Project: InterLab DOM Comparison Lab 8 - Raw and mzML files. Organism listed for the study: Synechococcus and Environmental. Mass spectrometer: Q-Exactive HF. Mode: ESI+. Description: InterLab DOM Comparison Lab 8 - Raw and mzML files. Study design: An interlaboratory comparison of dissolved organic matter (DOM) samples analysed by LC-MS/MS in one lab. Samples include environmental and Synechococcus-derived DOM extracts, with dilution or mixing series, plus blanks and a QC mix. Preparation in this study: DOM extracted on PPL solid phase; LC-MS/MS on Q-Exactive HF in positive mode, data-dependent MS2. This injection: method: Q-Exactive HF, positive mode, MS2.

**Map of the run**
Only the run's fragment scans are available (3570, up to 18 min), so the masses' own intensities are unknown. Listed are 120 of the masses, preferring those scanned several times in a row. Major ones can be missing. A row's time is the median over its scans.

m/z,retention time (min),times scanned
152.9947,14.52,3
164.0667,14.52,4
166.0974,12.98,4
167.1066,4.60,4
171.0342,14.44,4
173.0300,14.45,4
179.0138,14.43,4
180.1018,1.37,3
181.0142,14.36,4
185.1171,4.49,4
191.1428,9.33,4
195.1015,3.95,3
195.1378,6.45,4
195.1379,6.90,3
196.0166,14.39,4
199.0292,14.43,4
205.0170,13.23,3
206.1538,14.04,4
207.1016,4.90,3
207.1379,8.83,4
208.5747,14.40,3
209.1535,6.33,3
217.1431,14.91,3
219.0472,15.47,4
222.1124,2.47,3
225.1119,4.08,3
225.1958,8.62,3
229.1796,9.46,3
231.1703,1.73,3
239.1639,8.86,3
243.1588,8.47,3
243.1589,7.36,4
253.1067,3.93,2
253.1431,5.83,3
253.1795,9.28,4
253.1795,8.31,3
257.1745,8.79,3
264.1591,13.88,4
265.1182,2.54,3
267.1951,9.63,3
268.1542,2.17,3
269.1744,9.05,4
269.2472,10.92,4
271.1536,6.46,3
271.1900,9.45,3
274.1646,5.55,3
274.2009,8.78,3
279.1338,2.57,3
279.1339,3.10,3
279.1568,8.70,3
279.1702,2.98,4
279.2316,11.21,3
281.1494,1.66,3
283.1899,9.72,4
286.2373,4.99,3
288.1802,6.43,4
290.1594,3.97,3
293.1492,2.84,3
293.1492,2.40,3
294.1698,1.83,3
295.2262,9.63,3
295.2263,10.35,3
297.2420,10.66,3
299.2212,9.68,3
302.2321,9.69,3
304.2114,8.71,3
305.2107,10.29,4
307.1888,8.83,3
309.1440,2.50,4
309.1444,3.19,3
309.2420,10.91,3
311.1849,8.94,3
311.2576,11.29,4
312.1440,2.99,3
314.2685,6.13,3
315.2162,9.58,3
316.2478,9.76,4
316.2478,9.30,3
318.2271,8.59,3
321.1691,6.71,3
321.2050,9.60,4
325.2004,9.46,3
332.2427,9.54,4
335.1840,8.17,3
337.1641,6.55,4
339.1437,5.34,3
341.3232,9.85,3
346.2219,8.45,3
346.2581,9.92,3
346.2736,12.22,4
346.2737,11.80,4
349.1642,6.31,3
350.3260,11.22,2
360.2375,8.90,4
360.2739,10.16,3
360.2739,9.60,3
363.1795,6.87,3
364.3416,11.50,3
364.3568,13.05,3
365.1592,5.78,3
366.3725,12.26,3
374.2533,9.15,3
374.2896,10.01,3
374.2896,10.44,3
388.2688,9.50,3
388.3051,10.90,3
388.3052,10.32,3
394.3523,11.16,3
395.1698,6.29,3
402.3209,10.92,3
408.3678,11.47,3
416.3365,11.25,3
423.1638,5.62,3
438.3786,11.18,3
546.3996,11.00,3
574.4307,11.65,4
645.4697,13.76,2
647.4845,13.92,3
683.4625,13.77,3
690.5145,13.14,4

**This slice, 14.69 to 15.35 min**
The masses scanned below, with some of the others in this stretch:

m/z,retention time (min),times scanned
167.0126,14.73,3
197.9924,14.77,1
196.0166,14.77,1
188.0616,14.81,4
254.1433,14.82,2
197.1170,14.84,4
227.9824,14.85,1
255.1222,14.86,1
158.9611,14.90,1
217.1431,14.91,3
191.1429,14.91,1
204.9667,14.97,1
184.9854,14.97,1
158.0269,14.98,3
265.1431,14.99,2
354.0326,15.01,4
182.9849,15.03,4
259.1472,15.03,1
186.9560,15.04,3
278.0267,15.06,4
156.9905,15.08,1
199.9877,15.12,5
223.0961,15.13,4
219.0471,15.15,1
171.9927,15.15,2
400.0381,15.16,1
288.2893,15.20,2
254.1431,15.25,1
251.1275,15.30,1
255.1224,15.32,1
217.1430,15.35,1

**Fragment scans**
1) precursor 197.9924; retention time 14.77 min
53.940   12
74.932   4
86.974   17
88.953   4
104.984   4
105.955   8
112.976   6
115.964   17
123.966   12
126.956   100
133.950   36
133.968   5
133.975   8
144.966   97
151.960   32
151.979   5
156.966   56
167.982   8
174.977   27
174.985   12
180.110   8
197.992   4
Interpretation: Reads as inorganic or metal-containing ion.

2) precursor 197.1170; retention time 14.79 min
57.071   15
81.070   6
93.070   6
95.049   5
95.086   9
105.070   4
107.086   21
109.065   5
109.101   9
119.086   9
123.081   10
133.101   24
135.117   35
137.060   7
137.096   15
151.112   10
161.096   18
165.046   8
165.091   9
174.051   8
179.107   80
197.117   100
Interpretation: Level 3: C11H16O3 | [M+H]+ | Loliolide or isomer | C1C(O)CC(C)(C)C2=CC(=O)OC12C. Class: Benzofurans.
Annotated peaks: 197.117 C11H17O3+ (precursor) | 179.107 C11H15O2+ (loss of H2O) | 161.096 C11H13O+ (loss of 2 H2O) | 151.112 C10H15O+ (loss of CH2O2) | 137.096 C9H13O+ (loss of C2H4O2) | 137.060 C8H9O2+ (loss of C3H8O) | 135.117 C10H15+ (loss of CH2O3) | 133.101 C10H13+ (loss of CH2O2 + H2O) | 123.081 C8H11O+ (loss of C3H6O2) | 119.086 C9H11+ (loss of C2H6O3) | 109.101 C8H13+ (loss of C3H4O3) | 109.065 C7H9O+ (loss of C4H8O2) | 107.086 C8H11+ (loss of C3H6O3) | 105.070 C8H9+ (loss of C3H8O3) | 95.086 C7H11+ | 95.049 C6H7O+ | 93.070 C7H9+ | 81.070 C6H9+

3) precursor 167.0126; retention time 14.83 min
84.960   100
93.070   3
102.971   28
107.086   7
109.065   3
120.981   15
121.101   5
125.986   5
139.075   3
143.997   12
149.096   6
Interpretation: Reads as inorganic or metal-containing ion.

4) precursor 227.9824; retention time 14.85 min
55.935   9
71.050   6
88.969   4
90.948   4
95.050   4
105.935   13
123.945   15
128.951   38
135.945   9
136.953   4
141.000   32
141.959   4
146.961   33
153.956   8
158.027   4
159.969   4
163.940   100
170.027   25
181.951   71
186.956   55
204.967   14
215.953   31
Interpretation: Reads as inorganic or metal-containing ion.

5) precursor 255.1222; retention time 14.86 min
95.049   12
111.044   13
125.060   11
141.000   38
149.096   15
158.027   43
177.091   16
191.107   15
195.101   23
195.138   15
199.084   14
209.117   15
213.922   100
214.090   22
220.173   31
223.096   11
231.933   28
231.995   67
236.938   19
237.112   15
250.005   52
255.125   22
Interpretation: Ion formula probably C13H19O5+. This spectrum alone may not be enough to confirm it. Some main peaks are unassigned, so the spectrum may be mixed.

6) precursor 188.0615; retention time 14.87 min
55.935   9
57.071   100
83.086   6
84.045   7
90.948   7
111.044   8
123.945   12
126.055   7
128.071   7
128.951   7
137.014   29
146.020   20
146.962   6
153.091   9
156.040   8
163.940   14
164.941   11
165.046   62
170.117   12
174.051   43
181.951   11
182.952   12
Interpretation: Low-mass fragments fit 153.091 C9H13O2+, 128.071 C6H10NO2+, 126.055 C6H8NO2+, 111.044 C6H7O2+. No confident formula. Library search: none.

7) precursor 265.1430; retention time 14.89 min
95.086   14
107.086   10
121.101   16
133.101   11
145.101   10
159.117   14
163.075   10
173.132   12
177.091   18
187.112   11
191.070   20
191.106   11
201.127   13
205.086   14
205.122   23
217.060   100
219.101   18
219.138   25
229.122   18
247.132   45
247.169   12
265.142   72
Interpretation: Likely formula C15H20O4 ([M+H]+, ion C15H21O4+).
Annotated peaks: 265.142 C15H21O4+ (precursor) | 247.132 C15H19O3+ (loss of H2O) | 229.122 C15H17O2+ (loss of 2 H2O) | 219.138 C14H19O2+ (loss of CH2O2) | 219.101 C13H15O3+ (loss of C2H6O) | 205.122 C13H17O2+ (loss of C2H4O2) | 205.086 C12H13O3+ (loss of C3H8O) | 201.127 C14H17O+ (loss of CH2O2 + H2O) | 191.106 C12H15O2+ (loss of C3H6O2) | 191.070 C11H11O3+ (loss of C4H10O) | 187.112 C13H15O+ (loss of C2H6O3) | 177.091 C11H13O2+ (loss of C4H8O2) | 173.132 C13H17+ (loss of C2H4O4) | 163.075 C10H11O2+ | 159.117 C12H15+ | 145.101 C11H13+ | 133.101 C10H13+ | 121.101 C9H13+ | 107.086 C8H11+ | 95.086 C7H11+

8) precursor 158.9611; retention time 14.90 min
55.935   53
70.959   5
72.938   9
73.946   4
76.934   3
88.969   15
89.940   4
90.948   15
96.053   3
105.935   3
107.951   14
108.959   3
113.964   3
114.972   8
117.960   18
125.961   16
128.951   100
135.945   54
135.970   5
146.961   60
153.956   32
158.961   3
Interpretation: Reads as inorganic or metal-containing ion.

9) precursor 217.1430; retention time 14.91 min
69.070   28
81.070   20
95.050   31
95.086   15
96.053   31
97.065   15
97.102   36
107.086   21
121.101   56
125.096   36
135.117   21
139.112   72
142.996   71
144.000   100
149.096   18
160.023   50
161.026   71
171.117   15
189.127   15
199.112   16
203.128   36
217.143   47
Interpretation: The ion is C11H21O4+.
Annotated peaks: 217.143 C11H21O4+ (precursor) | 203.128 C10H19O4+ (loss of CH2) | 149.096 C10H13O+ | 139.112 C9H15O+ (loss of C2H6O3) | 135.117 C10H15+ | 125.096 C8H13O+ (loss of C3H8O3) | 121.101 C9H13+ | 107.086 C8H11+ | 97.102 C7H13+ | 97.065 C6H9O+ | 95.086 C7H11+ | 95.050 C6H7O+ | 81.070 C6H9+ | 69.070 C5H9+

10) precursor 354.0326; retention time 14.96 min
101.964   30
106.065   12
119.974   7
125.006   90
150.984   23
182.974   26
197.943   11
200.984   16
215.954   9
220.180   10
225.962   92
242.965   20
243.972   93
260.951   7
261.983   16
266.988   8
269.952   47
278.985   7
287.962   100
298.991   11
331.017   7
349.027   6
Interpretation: Reads as inorganic or metal-containing ion.

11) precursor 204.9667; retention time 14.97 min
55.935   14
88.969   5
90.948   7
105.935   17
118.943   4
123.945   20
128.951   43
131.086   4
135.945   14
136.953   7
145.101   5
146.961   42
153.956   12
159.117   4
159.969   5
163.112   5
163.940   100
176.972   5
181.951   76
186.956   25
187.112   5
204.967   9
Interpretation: Reads as inorganic or metal-containing ion.

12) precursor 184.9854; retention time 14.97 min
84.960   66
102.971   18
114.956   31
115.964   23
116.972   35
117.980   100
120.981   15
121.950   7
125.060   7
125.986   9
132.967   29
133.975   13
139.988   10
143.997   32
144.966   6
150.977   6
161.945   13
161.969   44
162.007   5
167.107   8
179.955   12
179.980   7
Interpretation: Reads as inorganic or metal-containing ion.

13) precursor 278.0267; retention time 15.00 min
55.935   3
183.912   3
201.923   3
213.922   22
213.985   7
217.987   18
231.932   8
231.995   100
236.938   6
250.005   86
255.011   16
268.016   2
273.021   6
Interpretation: Reads as metal adduct ion.

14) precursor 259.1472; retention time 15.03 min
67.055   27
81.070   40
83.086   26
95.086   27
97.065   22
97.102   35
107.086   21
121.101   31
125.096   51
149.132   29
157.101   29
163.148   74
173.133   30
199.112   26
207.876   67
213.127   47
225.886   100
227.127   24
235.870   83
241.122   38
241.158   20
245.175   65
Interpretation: Low-mass fragments fit 163.148 C12H19+, 157.101 C12H13+, 149.132 C11H17+, 125.096 C8H13O+, 121.101 C9H13+, 107.086 C8H11+, 97.102 C7H13+, 97.065 C6H9O+, 95.086 C7H11+, 83.086 C6H11+, 81.070 C6H9+. No confident formula. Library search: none.

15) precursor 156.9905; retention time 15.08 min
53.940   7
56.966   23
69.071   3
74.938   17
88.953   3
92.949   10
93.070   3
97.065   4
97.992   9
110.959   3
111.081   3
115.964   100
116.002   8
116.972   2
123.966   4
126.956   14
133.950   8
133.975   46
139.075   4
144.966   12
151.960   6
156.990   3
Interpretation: Reads as inorganic or metal-containing ion.

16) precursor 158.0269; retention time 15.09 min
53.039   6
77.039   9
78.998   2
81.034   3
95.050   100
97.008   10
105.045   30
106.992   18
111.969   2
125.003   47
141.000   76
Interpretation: The ion is C6H8NO2S+. Likely class: Benzene and substituted derivatives.
Annotated peaks: 141.000 C6H5O2S+ (loss of NH3) | 95.050 C6H7O+ (loss of HNOS) | 77.039 C6H5+ (loss of H3NO2S) | 53.039 C4H5+

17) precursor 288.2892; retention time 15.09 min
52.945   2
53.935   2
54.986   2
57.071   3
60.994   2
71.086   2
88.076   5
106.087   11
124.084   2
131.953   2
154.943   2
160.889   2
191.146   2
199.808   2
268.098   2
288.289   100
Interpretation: The ion is C17H38NO2+.
Annotated peaks: 288.289 C17H38NO2+ (precursor) | 106.087 C4H12NO2+ | 88.076 C4H10NO+ | 71.086 C5H11+ | 57.071 C4H9+

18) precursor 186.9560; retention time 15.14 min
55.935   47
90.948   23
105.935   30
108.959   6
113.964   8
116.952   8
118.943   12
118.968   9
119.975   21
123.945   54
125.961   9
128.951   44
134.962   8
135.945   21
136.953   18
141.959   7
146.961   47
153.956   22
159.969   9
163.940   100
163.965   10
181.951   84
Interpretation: Reads as inorganic or metal-containing ion.

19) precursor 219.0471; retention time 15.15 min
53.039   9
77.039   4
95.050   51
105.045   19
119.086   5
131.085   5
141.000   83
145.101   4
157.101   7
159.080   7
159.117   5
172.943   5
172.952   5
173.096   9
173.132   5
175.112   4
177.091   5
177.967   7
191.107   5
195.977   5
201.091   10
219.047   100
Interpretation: Tentatively Diphenylsulfone, O=S(=O)(c1ccccc1)c1ccccc1 (C12H10O2S, [M+H]+). Likely class: Benzene and substituted derivatives.
Candidates for C12H10O2S [M+H]+, with the chance of each: 67% Diphenylsulfone, O=S(=O)(c1ccccc1)c1ccccc1 | 33% not listed
Annotated peaks: 219.047 C12H11O2S+ (precursor) | 159.080 C11H11O+ (loss of COS) | 141.000 C6H5O2S+ (loss of C6H6) | 131.085 C10H11+ (loss of C2O2S) | 119.086 C9H11+ (loss of C3O2S) | 95.050 C6H7O+ | 77.039 C6H5+ | 53.039 C4H5+

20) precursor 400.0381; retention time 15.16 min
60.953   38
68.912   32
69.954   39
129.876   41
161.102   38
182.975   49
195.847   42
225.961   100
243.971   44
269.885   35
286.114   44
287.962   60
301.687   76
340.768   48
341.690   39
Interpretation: Reads as inorganic or metal-containing ion.

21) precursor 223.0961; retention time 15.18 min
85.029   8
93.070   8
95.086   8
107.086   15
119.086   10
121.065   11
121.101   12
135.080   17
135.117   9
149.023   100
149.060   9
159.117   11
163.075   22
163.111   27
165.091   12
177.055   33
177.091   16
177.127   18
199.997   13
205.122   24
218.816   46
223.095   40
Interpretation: [M+H]+ of C12H14O4; a weak lead is Diethyl phthalate, CCOC(=O)c1ccccc1C(=O)OCC or something close to it.
Candidates for C12H14O4 [M+H]+, with the chance of each: 46% Diethyl phthalate, CCOC(=O)c1ccccc1C(=O)OCC | 54% not listed
Annotated peaks: 223.095 C12H15O4+ (precursor) | 177.091 C11H13O2+ (loss of CH2O2) | 177.055 C10H9O3+ (loss of C2H6O) | 165.091 C10H13O2+ (loss of C2H2O2) | 163.075 C10H11O2+ (loss of C2H4O2) | 149.060 C9H9O2+ (loss of C3H6O2) | 149.023 C8H5O3+ (loss of C4H10O) | 135.117 C10H15+ (loss of C2O4) | 135.080 C9H11O+ (loss of C3H4O3) | 121.101 C9H13+ | 121.065 C8H9O+ | 119.086 C9H11+ | 107.086 C8H11+ | 95.086 C7H11+ | 93.070 C7H9+ | 85.029 C4H5O2+

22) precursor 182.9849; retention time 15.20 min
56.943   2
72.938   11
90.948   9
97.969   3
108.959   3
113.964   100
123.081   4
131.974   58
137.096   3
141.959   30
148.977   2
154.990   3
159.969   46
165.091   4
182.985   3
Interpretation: Reads as inorganic or metal-containing ion.

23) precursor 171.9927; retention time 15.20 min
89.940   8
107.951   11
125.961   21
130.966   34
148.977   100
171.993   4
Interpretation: Reads as inorganic or metal-containing ion.

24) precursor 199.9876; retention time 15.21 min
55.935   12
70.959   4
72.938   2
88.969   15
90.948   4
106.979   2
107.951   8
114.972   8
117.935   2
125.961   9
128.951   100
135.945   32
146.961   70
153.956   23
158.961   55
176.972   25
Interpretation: Reads as inorganic or metal-containing ion.

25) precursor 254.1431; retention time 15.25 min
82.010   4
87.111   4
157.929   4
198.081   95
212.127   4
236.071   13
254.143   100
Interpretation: [M+H]+ of C11H19N5S, probably Irgarol, CSc1nc(NC2CC2)nc(NC(C)(C)C)n1. Likely class: Triazines.
Candidates for C11H19N5S [M+H]+, with the chance of each: 90% Irgarol, CSc1nc(NC2CC2)nc(NC(C)(C)C)n1 | 10% not listed
Annotated peaks: 254.143 C11H20N5S+ (precursor) | 198.081 C7H12N5S+ from *Nc1nc(NC2CC2)nc(SC)n1

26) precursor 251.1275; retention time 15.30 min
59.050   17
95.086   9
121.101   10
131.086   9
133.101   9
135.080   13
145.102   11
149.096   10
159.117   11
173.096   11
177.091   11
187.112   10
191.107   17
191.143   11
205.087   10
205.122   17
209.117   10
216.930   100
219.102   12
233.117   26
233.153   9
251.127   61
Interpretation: Likely formula C14H18O4 ([M+H]+, ion C14H19O4+).
Annotated peaks: 251.127 C14H19O4+ (precursor) | 233.117 C14H17O3+ (loss of H2O) | 219.102 C13H15O3+ (loss of CH4O) | 209.117 C12H17O3+ (loss of C2H2O) | 205.122 C13H17O2+ (loss of CH2O2) | 205.087 C12H13O3+ (loss of C2H6O) | 191.107 C12H15O2+ (loss of C2H4O2) | 187.112 C13H15O+ (loss of CH2O2 + H2O) | 177.091 C11H13O2+ (loss of C3H6O2) | 173.096 C12H13O+ (loss of C2H6O3) | 159.117 C12H15+ (loss of C2H4O4) | 149.096 C10H13O+ | 145.102 C11H13+ | 135.080 C9H11O+ | 133.101 C10H13+ | 131.086 C10H11+ | 121.101 C9H13+ | 95.086 C7H11+ | 59.050 C3H7O+

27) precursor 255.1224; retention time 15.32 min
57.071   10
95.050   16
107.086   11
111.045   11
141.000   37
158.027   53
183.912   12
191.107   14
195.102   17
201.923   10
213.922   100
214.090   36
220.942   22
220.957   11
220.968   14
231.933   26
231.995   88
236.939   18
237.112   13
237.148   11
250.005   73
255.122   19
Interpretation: Ion formula probably C13H19O5+. This spectrum alone may not be enough to confirm it. Some main peaks are unassigned, so the spectrum may be mixed.

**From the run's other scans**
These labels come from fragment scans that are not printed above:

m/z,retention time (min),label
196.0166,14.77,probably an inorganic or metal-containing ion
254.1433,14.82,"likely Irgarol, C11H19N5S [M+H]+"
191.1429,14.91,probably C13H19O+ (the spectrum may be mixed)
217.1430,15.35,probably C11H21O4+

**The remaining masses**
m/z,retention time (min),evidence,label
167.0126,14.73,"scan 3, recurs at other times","probably an inorganic or metal-containing ion (perhaps background, or a peak's tail)"
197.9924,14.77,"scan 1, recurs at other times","probably an inorganic or metal-containing ion (perhaps background, or a peak's tail)"
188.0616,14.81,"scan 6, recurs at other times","unknown (perhaps background, or a peak's tail)"
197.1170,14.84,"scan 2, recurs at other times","tentatively Loliolide or an isomer, C11H16O3 [M+H]+ (perhaps background, or a peak's tail)"
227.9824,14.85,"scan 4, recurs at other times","probably an inorganic or metal-containing ion (perhaps background, or a peak's tail)"
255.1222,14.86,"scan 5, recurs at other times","tentatively C13H19O5+ (the spectrum may be mixed) (perhaps background, or a peak's tail)"
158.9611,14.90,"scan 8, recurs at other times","probably an inorganic or metal-containing ion (perhaps background, or a peak's tail)"
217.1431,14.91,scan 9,C11H21O4+
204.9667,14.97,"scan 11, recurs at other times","probably an inorganic or metal-containing ion (perhaps background, or a peak's tail)"
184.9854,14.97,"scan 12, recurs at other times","probably an inorganic or metal-containing ion (perhaps background, or a peak's tail)"
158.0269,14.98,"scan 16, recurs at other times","C6H8NO2S+ (perhaps background, or a peak's tail)"
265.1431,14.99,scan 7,probably C15H20O4 [M+H]+
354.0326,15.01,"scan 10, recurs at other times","probably an inorganic or metal-containing ion (perhaps background, or a peak's tail)"
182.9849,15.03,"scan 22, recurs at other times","probably an inorganic or metal-containing ion (perhaps background, or a peak's tail)"
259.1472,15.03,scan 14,unknown
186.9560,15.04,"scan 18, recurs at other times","probably an inorganic or metal-containing ion (perhaps background, or a peak's tail)"
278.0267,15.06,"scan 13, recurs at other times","probably a metal adduct ion (perhaps background, or a peak's tail)"
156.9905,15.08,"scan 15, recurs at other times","probably an inorganic or metal-containing ion (perhaps background, or a peak's tail)"
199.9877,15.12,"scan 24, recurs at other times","probably an inorganic or metal-containing ion (perhaps background, or a peak's tail)"
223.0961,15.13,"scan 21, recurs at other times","tentatively Diethyl phthalate or an isomer, C12H14O4 [M+H]+, usually a lab contaminant (perhaps background, or a peak's tail)"
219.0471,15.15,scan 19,"tentatively Diphenylsulfone, C12H10O2S [M+H]+, usually a lab contaminant"
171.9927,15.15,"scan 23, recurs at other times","probably an inorganic or metal-containing ion (perhaps background, or a peak's tail)"
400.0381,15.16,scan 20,probably an inorganic or metal-containing ion
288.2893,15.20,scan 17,C17H38NO2+
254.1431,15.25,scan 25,"likely Irgarol, C11H19N5S [M+H]+"
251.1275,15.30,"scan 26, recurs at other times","probably C14H18O4 [M+H]+ (perhaps background, or a peak's tail)"
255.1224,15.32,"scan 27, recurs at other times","tentatively C13H19O5+ (the spectrum may be mixed) (perhaps background, or a peak's tail)"